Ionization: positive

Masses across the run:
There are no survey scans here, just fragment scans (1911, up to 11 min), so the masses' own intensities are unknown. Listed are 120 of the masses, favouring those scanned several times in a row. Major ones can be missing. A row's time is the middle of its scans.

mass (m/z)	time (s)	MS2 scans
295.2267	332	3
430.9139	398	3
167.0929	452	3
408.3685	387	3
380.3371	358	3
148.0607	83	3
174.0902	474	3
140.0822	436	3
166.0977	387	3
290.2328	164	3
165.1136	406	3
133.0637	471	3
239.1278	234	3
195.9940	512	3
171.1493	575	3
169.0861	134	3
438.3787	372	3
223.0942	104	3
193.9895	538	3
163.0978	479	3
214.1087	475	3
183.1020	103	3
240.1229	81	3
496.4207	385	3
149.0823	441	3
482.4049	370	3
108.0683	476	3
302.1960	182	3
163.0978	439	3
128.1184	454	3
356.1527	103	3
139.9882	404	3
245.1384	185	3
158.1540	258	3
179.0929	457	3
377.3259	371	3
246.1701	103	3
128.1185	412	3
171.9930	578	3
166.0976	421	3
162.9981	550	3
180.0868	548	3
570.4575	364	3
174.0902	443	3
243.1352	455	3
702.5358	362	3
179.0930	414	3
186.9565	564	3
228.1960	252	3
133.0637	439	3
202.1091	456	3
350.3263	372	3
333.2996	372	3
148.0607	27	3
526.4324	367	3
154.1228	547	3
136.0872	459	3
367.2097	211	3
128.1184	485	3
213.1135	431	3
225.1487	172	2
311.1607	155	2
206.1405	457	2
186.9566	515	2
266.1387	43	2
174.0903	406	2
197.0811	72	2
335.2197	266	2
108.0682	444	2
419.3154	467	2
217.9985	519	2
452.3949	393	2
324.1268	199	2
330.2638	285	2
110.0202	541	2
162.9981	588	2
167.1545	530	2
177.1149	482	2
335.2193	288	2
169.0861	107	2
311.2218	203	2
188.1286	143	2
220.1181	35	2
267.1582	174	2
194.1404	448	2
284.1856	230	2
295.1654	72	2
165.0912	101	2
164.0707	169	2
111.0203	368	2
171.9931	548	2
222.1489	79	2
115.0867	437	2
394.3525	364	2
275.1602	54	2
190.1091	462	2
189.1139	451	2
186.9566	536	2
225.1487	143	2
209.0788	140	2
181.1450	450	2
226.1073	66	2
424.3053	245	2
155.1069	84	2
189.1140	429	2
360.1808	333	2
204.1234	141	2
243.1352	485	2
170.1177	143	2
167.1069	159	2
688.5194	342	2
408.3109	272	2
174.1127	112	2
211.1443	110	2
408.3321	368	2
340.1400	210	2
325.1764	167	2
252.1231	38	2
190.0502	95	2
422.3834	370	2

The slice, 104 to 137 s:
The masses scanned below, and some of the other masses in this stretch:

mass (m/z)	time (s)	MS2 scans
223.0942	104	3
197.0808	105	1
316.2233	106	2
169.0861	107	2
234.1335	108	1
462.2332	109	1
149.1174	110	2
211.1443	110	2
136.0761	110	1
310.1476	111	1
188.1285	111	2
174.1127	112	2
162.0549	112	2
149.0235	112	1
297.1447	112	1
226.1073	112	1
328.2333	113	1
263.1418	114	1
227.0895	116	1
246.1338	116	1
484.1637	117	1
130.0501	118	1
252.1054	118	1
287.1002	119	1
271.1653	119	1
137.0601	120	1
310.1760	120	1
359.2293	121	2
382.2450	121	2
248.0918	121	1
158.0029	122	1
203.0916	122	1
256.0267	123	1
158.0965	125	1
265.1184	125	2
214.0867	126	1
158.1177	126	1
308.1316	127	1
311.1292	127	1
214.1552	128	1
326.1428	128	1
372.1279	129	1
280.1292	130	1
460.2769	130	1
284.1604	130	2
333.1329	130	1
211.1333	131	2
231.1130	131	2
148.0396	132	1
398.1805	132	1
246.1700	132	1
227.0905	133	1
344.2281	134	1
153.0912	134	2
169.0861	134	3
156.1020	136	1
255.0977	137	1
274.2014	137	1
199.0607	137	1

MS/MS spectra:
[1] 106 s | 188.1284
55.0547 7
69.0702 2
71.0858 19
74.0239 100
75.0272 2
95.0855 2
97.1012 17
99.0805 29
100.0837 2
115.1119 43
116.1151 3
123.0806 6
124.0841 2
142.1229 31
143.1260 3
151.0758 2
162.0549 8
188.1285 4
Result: Likely 2-amino-4-oxononanoic acid, CCCCCC(=O)CC(N)C(=O)O (C9H17NO3, [M+H]+). (p = 0.70). Likely class: Carboxylic acids and derivatives.
Assigned peaks: m/z 55.0547 C4H7+; m/z 71.0858 C5H11+ (*CCCCC); m/z 74.0239 C2H4NO2+; m/z 97.1012 C7H13+ loss of C2H5NO3; m/z 99.0805 C6H11O+ (*C(=O)CCCCC); m/z 115.1119 C7H15O+ (*CC(=O)CCCCC); m/z 123.0806 C8H11O+; m/z 142.1229 C8H16NO+ loss of CH2O2; m/z 188.1285 precursor
Candidates for C9H17NO3 [M+H]+, with the chance of each: 2-amino-4-oxononanoic acid, CCCCCC(=O)CC(N)C(=O)O, p=70%; not listed, p=30%

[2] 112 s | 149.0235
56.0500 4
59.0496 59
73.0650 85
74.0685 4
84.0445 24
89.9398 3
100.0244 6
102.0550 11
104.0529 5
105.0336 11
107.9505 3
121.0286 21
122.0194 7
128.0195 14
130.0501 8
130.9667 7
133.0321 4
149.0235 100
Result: Ion formula probably C8H5O3+. The call may need more than this one scan. Much of the strong signal is not assigned to this ion.

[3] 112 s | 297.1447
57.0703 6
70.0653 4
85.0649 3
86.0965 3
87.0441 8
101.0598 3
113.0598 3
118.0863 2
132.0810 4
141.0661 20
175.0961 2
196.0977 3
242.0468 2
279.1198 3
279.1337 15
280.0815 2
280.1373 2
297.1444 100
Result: Ion formula C14H21N2O5+; adduct and structure open. (p = 0.97).
Assigned peaks: m/z 57.0703 C4H9+; m/z 70.0653 C4H8N+; m/z 85.0649 C5H9O+; m/z 86.0965 C5H12N+; m/z 87.0441 C4H7O2+; m/z 101.0598 C5H9O2+; m/z 113.0598 C6H9O2+; m/z 118.0863 C5H12NO2+; m/z 132.0810 C9H10N+; m/z 141.0661 C6H9N2O2+; m/z 175.0961 C8H15O4+; m/z 196.0977 C10H14NO3+; m/z 279.1337 C14H19N2O4+ loss of H2O; m/z 297.1444 precursor

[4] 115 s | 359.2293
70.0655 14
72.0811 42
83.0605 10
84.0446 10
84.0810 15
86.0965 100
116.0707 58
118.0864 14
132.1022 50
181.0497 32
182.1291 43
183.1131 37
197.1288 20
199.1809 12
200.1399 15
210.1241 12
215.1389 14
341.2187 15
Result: [M+H]+ of C16H30N4O5; a weak lead is Gln-Val-Leu, CC(C)CC(NC(=O)C(NC(=O)C(N)CCC(N)=O)C(C)C)C(=O)O or something close to it. (p = 0.51).
Assigned peaks: m/z 70.0655 C4H8N+; m/z 72.0811 C4H10N+; m/z 83.0605 C4H7N2+; m/z 84.0446 C4H6NO+; m/z 84.0810 C5H10N+; m/z 86.0965 C5H12N+; m/z 116.0707 C5H10NO2+; m/z 118.0864 C5H12NO2+; m/z 132.1022 C6H14NO2+; m/z 181.0497 C9H9O4+; m/z 182.1291 C9H16N3O+; m/z 183.1131 C9H15N2O2+; m/z 197.1288 C10H17N2O2+; m/z 199.1809 C11H23N2O+; m/z 200.1399 C9H18N3O2+; m/z 210.1241 C10H16N3O2+; m/z 215.1389 C10H19N2O3+; m/z 341.2187 C16H29N4O4+ loss of H2O
Candidates for C16H30N4O5 [M+H]+, with the chance of each: Gln-Val-Leu, CC(C)CC(NC(=O)C(NC(=O)C(N)CCC(N)=O)C(C)C)C(=O)O, p=33%; Gln-Val-Ile, CCC(C)C(NC(=O)C(NC(=O)C(N)CCC(N)=O)C(C)C)C(=O)O, p=12%; not listed, p=55%

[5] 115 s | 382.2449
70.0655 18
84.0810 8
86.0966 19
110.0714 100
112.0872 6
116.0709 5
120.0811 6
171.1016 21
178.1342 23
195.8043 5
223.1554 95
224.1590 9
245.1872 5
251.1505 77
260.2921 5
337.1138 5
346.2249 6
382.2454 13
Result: C18H32N5O4+; most likely C18H31N5O4 as [M+H]+. No structure assigned. (p = 0.97). Likely class: Polypeptides.
Assigned peaks: m/z 70.0655 C4H8N+; m/z 84.0810 C5H10N+; m/z 86.0966 C5H12N+; m/z 110.0714 C5H8N3+; m/z 112.0872 C5H10N3+; m/z 116.0709 C5H10NO2+; m/z 120.0811 C8H10N+; m/z 171.1016 C9H15O3+; m/z 178.1342 C10H16N3+; m/z 223.1554 C11H19N4O+; m/z 245.1872 C12H25N2O3+; m/z 251.1505 C12H19N4O2+; m/z 346.2249 C18H28N5O2+ loss of 2 H2O; m/z 382.2454 precursor
Candidates for C18H31N5O4 [M+H]+, with the chance of each: CC(C)CC(NC(=O)C(CC(C)C)NC(=O)C(N)Cc1cnc[nH]1)C(=O)O, p=16%; CCC(C)C(NC(=O)C(CC(C)C)NC(=O)C(N)Cc1cnc[nH]1)C(=O)O, p=8%; CCC(C)C(NC(=O)C(NC(=O)C(N)Cc1cnc[nH]1)C(C)CC)C(=O)O, p=8%; CCC(C)C(NC(=O)C(N)Cc1cnc[nH]1)C(=O)NC(CC(C)C)C(=O)O, p=6%; not listed, p=62%

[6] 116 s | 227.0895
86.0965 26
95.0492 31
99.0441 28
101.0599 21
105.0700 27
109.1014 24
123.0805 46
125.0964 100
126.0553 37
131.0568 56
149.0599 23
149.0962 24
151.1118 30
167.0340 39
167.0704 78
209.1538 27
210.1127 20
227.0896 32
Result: Small ions: 151.1118 C10H15O+, 149.0962 C10H13O+, 125.0964 C8H13O+, 123.0805 C8H11O+, 101.0599 C5H9O2+, 99.0441 C5H7O2+, 95.0492 C6H7O+. No confident formula. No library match.

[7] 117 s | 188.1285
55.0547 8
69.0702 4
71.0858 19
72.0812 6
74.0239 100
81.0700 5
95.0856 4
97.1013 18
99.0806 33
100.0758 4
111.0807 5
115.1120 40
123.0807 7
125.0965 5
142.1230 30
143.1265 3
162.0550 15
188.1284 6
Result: [M+H]+ of C9H17NO3; best candidate, uncertain: 2-amino-4-oxononanoic acid, CCCCCC(=O)CC(N)C(=O)O. (p = 0.69). Likely class: Carboxylic acids and derivatives.
Assigned peaks: m/z 55.0547 C4H7+; m/z 71.0858 C5H11+; m/z 72.0812 C4H10N+; m/z 74.0239 C2H4NO2+; m/z 81.0700 C6H9+; m/z 97.1013 C7H13+ loss of C2H5NO3; m/z 99.0806 C6H11O+ loss of C3H7NO2; m/z 100.0758 C5H10NO+ loss of C4H8O2; m/z 111.0807 C7H11O+ loss of C2H7NO2; m/z 115.1120 C7H15O+ loss of C2H3NO2; m/z 123.0807 C8H11O+; m/z 125.0965 C8H13O+ loss of CH5NO2; m/z 142.1230 C8H16NO+ loss of CH2O2; m/z 188.1284 precursor
Candidates for C9H17NO3 [M+H]+, with the chance of each: 2-amino-4-oxononanoic acid, CCCCCC(=O)CC(N)C(=O)O, p=69%; not listed, p=31%

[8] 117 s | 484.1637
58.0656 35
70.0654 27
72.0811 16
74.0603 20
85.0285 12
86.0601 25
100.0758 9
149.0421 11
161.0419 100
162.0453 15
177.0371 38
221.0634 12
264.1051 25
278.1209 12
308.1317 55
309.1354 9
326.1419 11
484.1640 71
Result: Ion formula probably C22H30NO9S+. (p = 0.59).
Assigned peaks: m/z 58.0656 C3H8N+; m/z 70.0654 C4H8N+; m/z 72.0811 C4H10N+; m/z 74.0603 C3H8NO+; m/z 85.0285 C4H5O2+; m/z 86.0601 C4H8NO+; m/z 100.0758 C5H10NO+; m/z 149.0421 C9H9S+; m/z 161.0419 C10H9S+; m/z 177.0371 C10H9OS+; m/z 221.0634 C12H13O2S+; m/z 264.1051 C14H18NO2S+; m/z 278.1209 C15H20NO2S+; m/z 308.1317 C16H22NO3S+; m/z 326.1419 C16H24NO4S+; m/z 484.1640 precursor
Candidates for C22H29NO9S [M+H]+, with the chance of each: O=C(O)C1OC(OC2CN(CCCOCCc3cc4ccsc4cc3O)C2)C(O)C(O)C1O (in silico), p=11%; not listed, p=89%

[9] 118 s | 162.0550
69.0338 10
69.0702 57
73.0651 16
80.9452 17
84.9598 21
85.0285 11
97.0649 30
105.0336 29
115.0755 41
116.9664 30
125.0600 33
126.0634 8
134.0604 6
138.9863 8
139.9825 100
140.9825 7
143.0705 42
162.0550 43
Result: Ion formula probably C9H8NO2+. Much of the strong signal is not assigned to this ion.

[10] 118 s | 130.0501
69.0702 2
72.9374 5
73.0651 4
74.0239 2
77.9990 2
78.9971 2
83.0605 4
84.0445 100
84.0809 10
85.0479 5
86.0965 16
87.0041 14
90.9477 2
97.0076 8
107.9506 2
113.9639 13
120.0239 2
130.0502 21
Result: Ion formula C5H8NO3+; adduct and structure open. May be an in-source fragment. (p = 0.98).
Assigned peaks: m/z 84.0445 C4H6NO+ loss of CH2O2; m/z 130.0502 precursor

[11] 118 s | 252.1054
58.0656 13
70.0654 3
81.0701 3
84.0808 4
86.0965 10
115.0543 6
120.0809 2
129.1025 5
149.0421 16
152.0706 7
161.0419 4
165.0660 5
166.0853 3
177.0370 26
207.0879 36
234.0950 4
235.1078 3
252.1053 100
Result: Neutral losses: H2O to 234.0950, C3H9NO2 to 161.0419. Small ions: 152.0706 C8H10NO2+, 129.1025 C6H13N2O+, 120.0809 C8H10N+, 115.0543 C9H7+, 86.0965 C5H12N+, 84.0808 C5H10N+, 81.0701 C6H9+, 70.0654 C4H8N+, 58.0656 C3H8N+. Commonly read as 86.0965 (leucine or isoleucine immonium), though other structures fit. No confident formula. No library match.

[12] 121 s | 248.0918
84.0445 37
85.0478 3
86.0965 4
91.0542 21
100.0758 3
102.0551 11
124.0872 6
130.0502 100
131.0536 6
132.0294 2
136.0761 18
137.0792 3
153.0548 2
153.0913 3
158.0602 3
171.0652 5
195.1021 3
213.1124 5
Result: [M+H-H2O]+ of C13H15NO5; a weak lead is N-Phenylacetylglutamic acid, O=C(O)CCC(NC(=O)Cc1ccccc1)C(=O)O or something close to it. (p = 0.61). Likely class: Carboxylic acids and derivatives.
Assigned peaks: m/z 84.0445 C4H6NO+; m/z 91.0542 C7H7+; m/z 102.0551 C4H8NO2+; m/z 130.0502 C5H8NO3+; m/z 136.0761 C8H10NO+; m/z 171.0652 C8H11O4+ loss of C5H3N
Candidates for C13H15NO5 [M+H-H2O]+, with the chance of each: N-Phenylacetylglutamic acid, O=C(O)CCC(NC(=O)Cc1ccccc1)C(=O)O, p=43%; not listed, p=57%

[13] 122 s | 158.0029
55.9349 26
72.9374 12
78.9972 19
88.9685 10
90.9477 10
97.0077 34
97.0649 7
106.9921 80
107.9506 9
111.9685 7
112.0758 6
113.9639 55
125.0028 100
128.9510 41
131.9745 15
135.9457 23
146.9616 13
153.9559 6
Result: Probably not a sample metabolite as such: iron adduct ion, FeC5H10O2+. This scan alone may not settle the call. (p = 0.95)

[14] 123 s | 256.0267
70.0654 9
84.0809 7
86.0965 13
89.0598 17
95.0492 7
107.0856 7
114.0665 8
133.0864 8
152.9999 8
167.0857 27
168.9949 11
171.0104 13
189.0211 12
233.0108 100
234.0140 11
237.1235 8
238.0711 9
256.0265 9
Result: Small ions: 95.0492 C6H7O+, 70.0654 C4H8N+. No confident formula. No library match.

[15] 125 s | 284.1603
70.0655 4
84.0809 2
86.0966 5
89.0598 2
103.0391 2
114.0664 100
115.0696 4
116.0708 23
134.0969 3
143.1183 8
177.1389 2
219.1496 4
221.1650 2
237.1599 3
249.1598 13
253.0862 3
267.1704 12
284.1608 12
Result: Ion formula probably C13H22N3O4+. Another ion of the same compound would help confirm this. (p = 0.79).
Assigned peaks: m/z 70.0655 C4H8N+; m/z 86.0966 C5H12N+; m/z 114.0664 C4H8N3O+; m/z 143.1183 C7H15N2O+; m/z 284.1608 precursor

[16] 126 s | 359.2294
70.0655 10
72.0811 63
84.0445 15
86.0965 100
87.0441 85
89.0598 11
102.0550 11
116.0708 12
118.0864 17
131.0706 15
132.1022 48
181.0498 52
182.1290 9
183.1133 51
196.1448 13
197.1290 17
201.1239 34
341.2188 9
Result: C16H31N4O5+; most likely C16H30N4O5 as [M+H]+. No structure assigned. (p = 0.99).
Assigned peaks: m/z 70.0655 C4H8N+; m/z 72.0811 C4H10N+; m/z 84.0445 C4H6NO+; m/z 86.0965 C5H12N+; m/z 87.0441 C4H7O2+; m/z 89.0598 C4H9O2+; m/z 102.0550 C4H8NO2+; m/z 116.0708 C5H10NO2+; m/z 118.0864 C5H12NO2+; m/z 131.0706 C6H11O3+; m/z 132.1022 C6H14NO2+; m/z 181.0498 C9H9O4+; m/z 182.1290 C9H16N3O+; m/z 183.1133 C9H15N2O2+; m/z 196.1448 C10H18N3O+; m/z 197.1290 C10H17N2O2+; m/z 201.1239 C9H17N2O3+; m/z 341.2188 C16H29N4O4+ loss of H2O

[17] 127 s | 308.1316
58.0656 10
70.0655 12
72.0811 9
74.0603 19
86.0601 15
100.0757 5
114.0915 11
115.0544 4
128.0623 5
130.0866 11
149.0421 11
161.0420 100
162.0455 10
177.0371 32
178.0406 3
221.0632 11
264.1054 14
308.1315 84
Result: C16H22NO3S+; most likely C16H21NO3S as [M+H]+. No structure assigned. (p = 0.91). Likely class: Benzothiophenes.
Assigned peaks: m/z 58.0656 C3H8N+; m/z 70.0655 C4H8N+; m/z 72.0811 C4H10N+; m/z 74.0603 C3H8NO+; m/z 86.0601 C4H8NO+; m/z 100.0757 C5H10NO+; m/z 114.0915 C6H12NO+; m/z 130.0866 C6H12NO2+; m/z 149.0421 C9H9S+; m/z 161.0420 C10H9S+; m/z 177.0371 C10H9OS+; m/z 221.0632 C12H13O2S+ loss of C4H9NO; m/z 264.1054 C14H18NO2S+ loss of C2H4O; m/z 308.1315 precursor

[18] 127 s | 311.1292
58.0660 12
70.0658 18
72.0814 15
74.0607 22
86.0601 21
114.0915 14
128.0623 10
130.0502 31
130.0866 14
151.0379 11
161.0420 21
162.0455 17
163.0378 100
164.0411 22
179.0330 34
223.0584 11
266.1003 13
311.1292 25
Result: Small ions: 130.0866 C6H12NO2+, 130.0502 C5H8NO3+, 114.0915 C6H12NO+, 86.0601 C4H8NO+, 74.0607 C3H8NO+, 72.0814 C4H10N+, 70.0658 C4H8N+. Commonly read as 70.0658 (proline immonium), though other structures fit. No confident formula. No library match.

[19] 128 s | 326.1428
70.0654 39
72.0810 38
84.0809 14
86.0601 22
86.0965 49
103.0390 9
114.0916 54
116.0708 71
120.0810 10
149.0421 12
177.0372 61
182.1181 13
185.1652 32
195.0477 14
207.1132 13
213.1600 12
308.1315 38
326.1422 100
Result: Ion formula probably C16H24NO4S+. (p = 0.51).
Assigned peaks: m/z 70.0654 C4H8N+; m/z 72.0810 C4H10N+; m/z 84.0809 C5H10N+; m/z 86.0601 C4H8NO+; m/z 86.0965 C5H12N+; m/z 103.0390 C4H7O3+; m/z 114.0916 C6H12NO+; m/z 116.0708 C5H10NO2+; m/z 120.0810 C8H10N+; m/z 149.0421 C9H9S+; m/z 177.0372 C10H9OS+; m/z 182.1181 C10H16NO2+; m/z 195.0477 C10H11O2S+; m/z 308.1315 C16H22NO3S+ loss of H2O; m/z 326.1422 precursor

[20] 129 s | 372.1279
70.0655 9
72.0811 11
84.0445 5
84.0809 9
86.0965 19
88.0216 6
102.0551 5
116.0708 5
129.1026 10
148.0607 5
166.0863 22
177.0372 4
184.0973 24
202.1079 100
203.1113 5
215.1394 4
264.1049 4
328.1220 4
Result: Small ions: 148.0607 C5H10NO4+, 129.1026 C6H13N2O+, 86.0965 C5H12N+, 84.0809 C5H10N+, 72.0811 C4H10N+, 70.0655 C4H8N+. Commonly read as 86.0965 (leucine or isoleucine immonium), though other structures fit. No confident formula. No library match.

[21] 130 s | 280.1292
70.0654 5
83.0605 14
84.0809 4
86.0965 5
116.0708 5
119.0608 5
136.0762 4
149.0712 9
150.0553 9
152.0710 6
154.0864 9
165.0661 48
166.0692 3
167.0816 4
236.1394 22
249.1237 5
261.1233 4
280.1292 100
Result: Formula only (level 4): C13H17N3O4, [M+H]+.
Assigned peaks: m/z 70.0654 C4H8N+; m/z 83.0605 C4H7N2+; m/z 84.0809 C5H10N+; m/z 86.0965 C5H12N+; m/z 116.0708 C5H10NO2+; m/z 119.0608 C7H7N2+; m/z 136.0762 C8H10NO+; m/z 149.0712 C8H9N2O+; m/z 150.0553 C8H8NO2+; m/z 152.0710 C8H10NO2+; m/z 154.0864 C8H12NO2+; m/z 165.0661 C8H9N2O2+; m/z 167.0816 C8H11N2O2+; m/z 236.1394 C12H18N3O2+ loss of CO2; m/z 280.1292 precursor

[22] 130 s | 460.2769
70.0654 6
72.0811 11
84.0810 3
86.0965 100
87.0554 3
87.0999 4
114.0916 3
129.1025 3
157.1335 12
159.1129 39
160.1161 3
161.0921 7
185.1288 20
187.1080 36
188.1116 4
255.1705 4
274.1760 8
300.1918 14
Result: C20H38N5O7+; most likely C20H37N5O7 as [M+H]+. No structure assigned. (p = 0.95). Likely class: Carboxylic acids and derivatives.
Assigned peaks: m/z 70.0654 C4H8N+; m/z 72.0811 C4H10N+; m/z 86.0965 C5H12N+; m/z 157.1335 C8H17N2O+; m/z 159.1129 C7H15N2O2+; m/z 161.0921 C6H13N2O3+; m/z 185.1288 C9H17N2O2+; m/z 187.1080 C8H15N2O3+; m/z 255.1705 C13H23N2O3+; m/z 274.1760 C12H24N3O4+; m/z 300.1918 C14H26N3O4+
Candidates for C20H37N5O7 [M+H]+, with the chance of each: CCC(C)C(NC(=O)C(NC(=O)C(N)CO)C(C)C)C(=O)NC(C)C(=O)NC(C)C(=O)O (in silico), p=11%; not listed, p=89%

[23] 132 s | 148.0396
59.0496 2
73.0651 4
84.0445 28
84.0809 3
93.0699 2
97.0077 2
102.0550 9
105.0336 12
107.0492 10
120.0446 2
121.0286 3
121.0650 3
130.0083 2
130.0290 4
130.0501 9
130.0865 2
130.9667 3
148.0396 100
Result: C8H6NO2+; most likely C8H5NO2 as [M+H]+. No structure assigned.

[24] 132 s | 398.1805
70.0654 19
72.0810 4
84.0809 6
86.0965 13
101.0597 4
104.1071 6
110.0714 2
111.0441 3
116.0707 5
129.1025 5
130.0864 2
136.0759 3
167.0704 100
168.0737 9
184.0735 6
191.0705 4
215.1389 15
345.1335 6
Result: C19H28NO8+; most likely C19H24O8 as [M+NH4]+. No structure assigned. (p = 0.91).
Assigned peaks: m/z 167.0704 C9H11O3+; m/z 191.0705 C11H11O3+; m/z 345.1335 C19H21O6+ loss of 2 H2O + NH3
Candidates for C19H24O8 [M+NH4]+, with the chance of each: 1,2-bis(4-hydroxy-3,5-dimethoxyphenyl)propane-1,3-diol, COc1cc(C(O)C(CO)c2cc(OC)c(O)c(OC)c2)cc(OC)c1O, p=8%; COc1cc(CO)ccc1OC(CO)C(O)c1cc(OC)c(O)c(OC)c1, p=5%; not listed, p=87%

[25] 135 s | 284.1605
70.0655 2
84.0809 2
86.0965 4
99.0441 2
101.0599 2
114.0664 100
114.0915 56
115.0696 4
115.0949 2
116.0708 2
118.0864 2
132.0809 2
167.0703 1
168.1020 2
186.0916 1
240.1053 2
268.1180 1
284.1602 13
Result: Ion formula probably C13H22N3O4+. Another ion of the same compound would help confirm this. (p = 0.75).
Assigned peaks: m/z 86.0965 C5H12N+; m/z 114.0664 C4H8N3O+; m/z 114.0915 C6H12NO+; m/z 284.1602 precursor

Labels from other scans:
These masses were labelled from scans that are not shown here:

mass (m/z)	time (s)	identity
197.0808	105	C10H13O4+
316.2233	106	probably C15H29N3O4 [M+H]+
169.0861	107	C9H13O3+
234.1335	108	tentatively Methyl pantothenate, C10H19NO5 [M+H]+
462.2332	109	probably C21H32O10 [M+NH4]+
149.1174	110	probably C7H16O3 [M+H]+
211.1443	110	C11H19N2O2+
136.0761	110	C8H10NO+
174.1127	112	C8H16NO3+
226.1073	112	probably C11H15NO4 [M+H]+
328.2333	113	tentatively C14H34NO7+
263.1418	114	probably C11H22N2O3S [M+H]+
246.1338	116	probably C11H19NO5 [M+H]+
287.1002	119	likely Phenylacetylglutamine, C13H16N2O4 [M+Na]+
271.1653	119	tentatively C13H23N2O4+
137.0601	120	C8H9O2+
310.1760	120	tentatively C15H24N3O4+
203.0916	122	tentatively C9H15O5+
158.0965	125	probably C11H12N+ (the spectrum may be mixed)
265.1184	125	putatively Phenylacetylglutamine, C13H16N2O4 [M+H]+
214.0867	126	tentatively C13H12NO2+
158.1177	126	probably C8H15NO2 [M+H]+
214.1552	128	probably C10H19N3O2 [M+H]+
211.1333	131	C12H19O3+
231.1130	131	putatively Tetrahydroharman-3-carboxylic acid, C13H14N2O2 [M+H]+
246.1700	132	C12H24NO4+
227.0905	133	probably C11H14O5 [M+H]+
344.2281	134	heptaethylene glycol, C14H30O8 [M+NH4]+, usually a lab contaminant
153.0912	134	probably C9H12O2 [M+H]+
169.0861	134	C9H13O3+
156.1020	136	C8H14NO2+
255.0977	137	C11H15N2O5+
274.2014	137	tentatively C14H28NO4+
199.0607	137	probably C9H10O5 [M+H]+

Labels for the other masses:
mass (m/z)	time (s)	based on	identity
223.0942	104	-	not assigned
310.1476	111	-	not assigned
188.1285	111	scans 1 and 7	likely 2-amino-4-oxononanoic acid, C9H17NO3 [M+H]+
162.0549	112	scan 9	tentatively C9H8NO2+ (the spectrum may be mixed)
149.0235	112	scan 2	tentatively C8H5O3+ (the spectrum may be mixed)
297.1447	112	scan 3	C14H21N2O5+
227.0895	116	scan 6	not assigned
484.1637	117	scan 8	tentatively C22H30NO9S+
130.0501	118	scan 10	C5H8NO3+
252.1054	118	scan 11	not assigned
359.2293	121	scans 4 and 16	tentatively Gln-Val-Leu or an isomer, C16H30N4O5 [M+H]+
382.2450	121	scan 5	probably C18H31N5O4 [M+H]+
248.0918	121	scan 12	tentatively N-Phenylacetylglutamic acid or an isomer, C13H15NO5 [M+H-H2O]+
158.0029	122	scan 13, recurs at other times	probably an iron adduct ion (perhaps background, or a peak's tail)
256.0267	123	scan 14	not assigned
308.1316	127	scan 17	probably C16H21NO3S [M+H]+
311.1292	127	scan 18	not assigned
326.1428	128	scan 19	tentatively C16H24NO4S+
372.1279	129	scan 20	not assigned
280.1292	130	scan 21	probably C13H17N3O4 [M+H]+
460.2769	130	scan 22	probably C20H37N5O7 [M+H]+
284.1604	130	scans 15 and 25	tentatively C13H22N3O4+
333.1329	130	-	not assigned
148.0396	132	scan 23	probably C8H5NO2 [M+H]+
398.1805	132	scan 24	probably C19H24O8 [M+NH4]+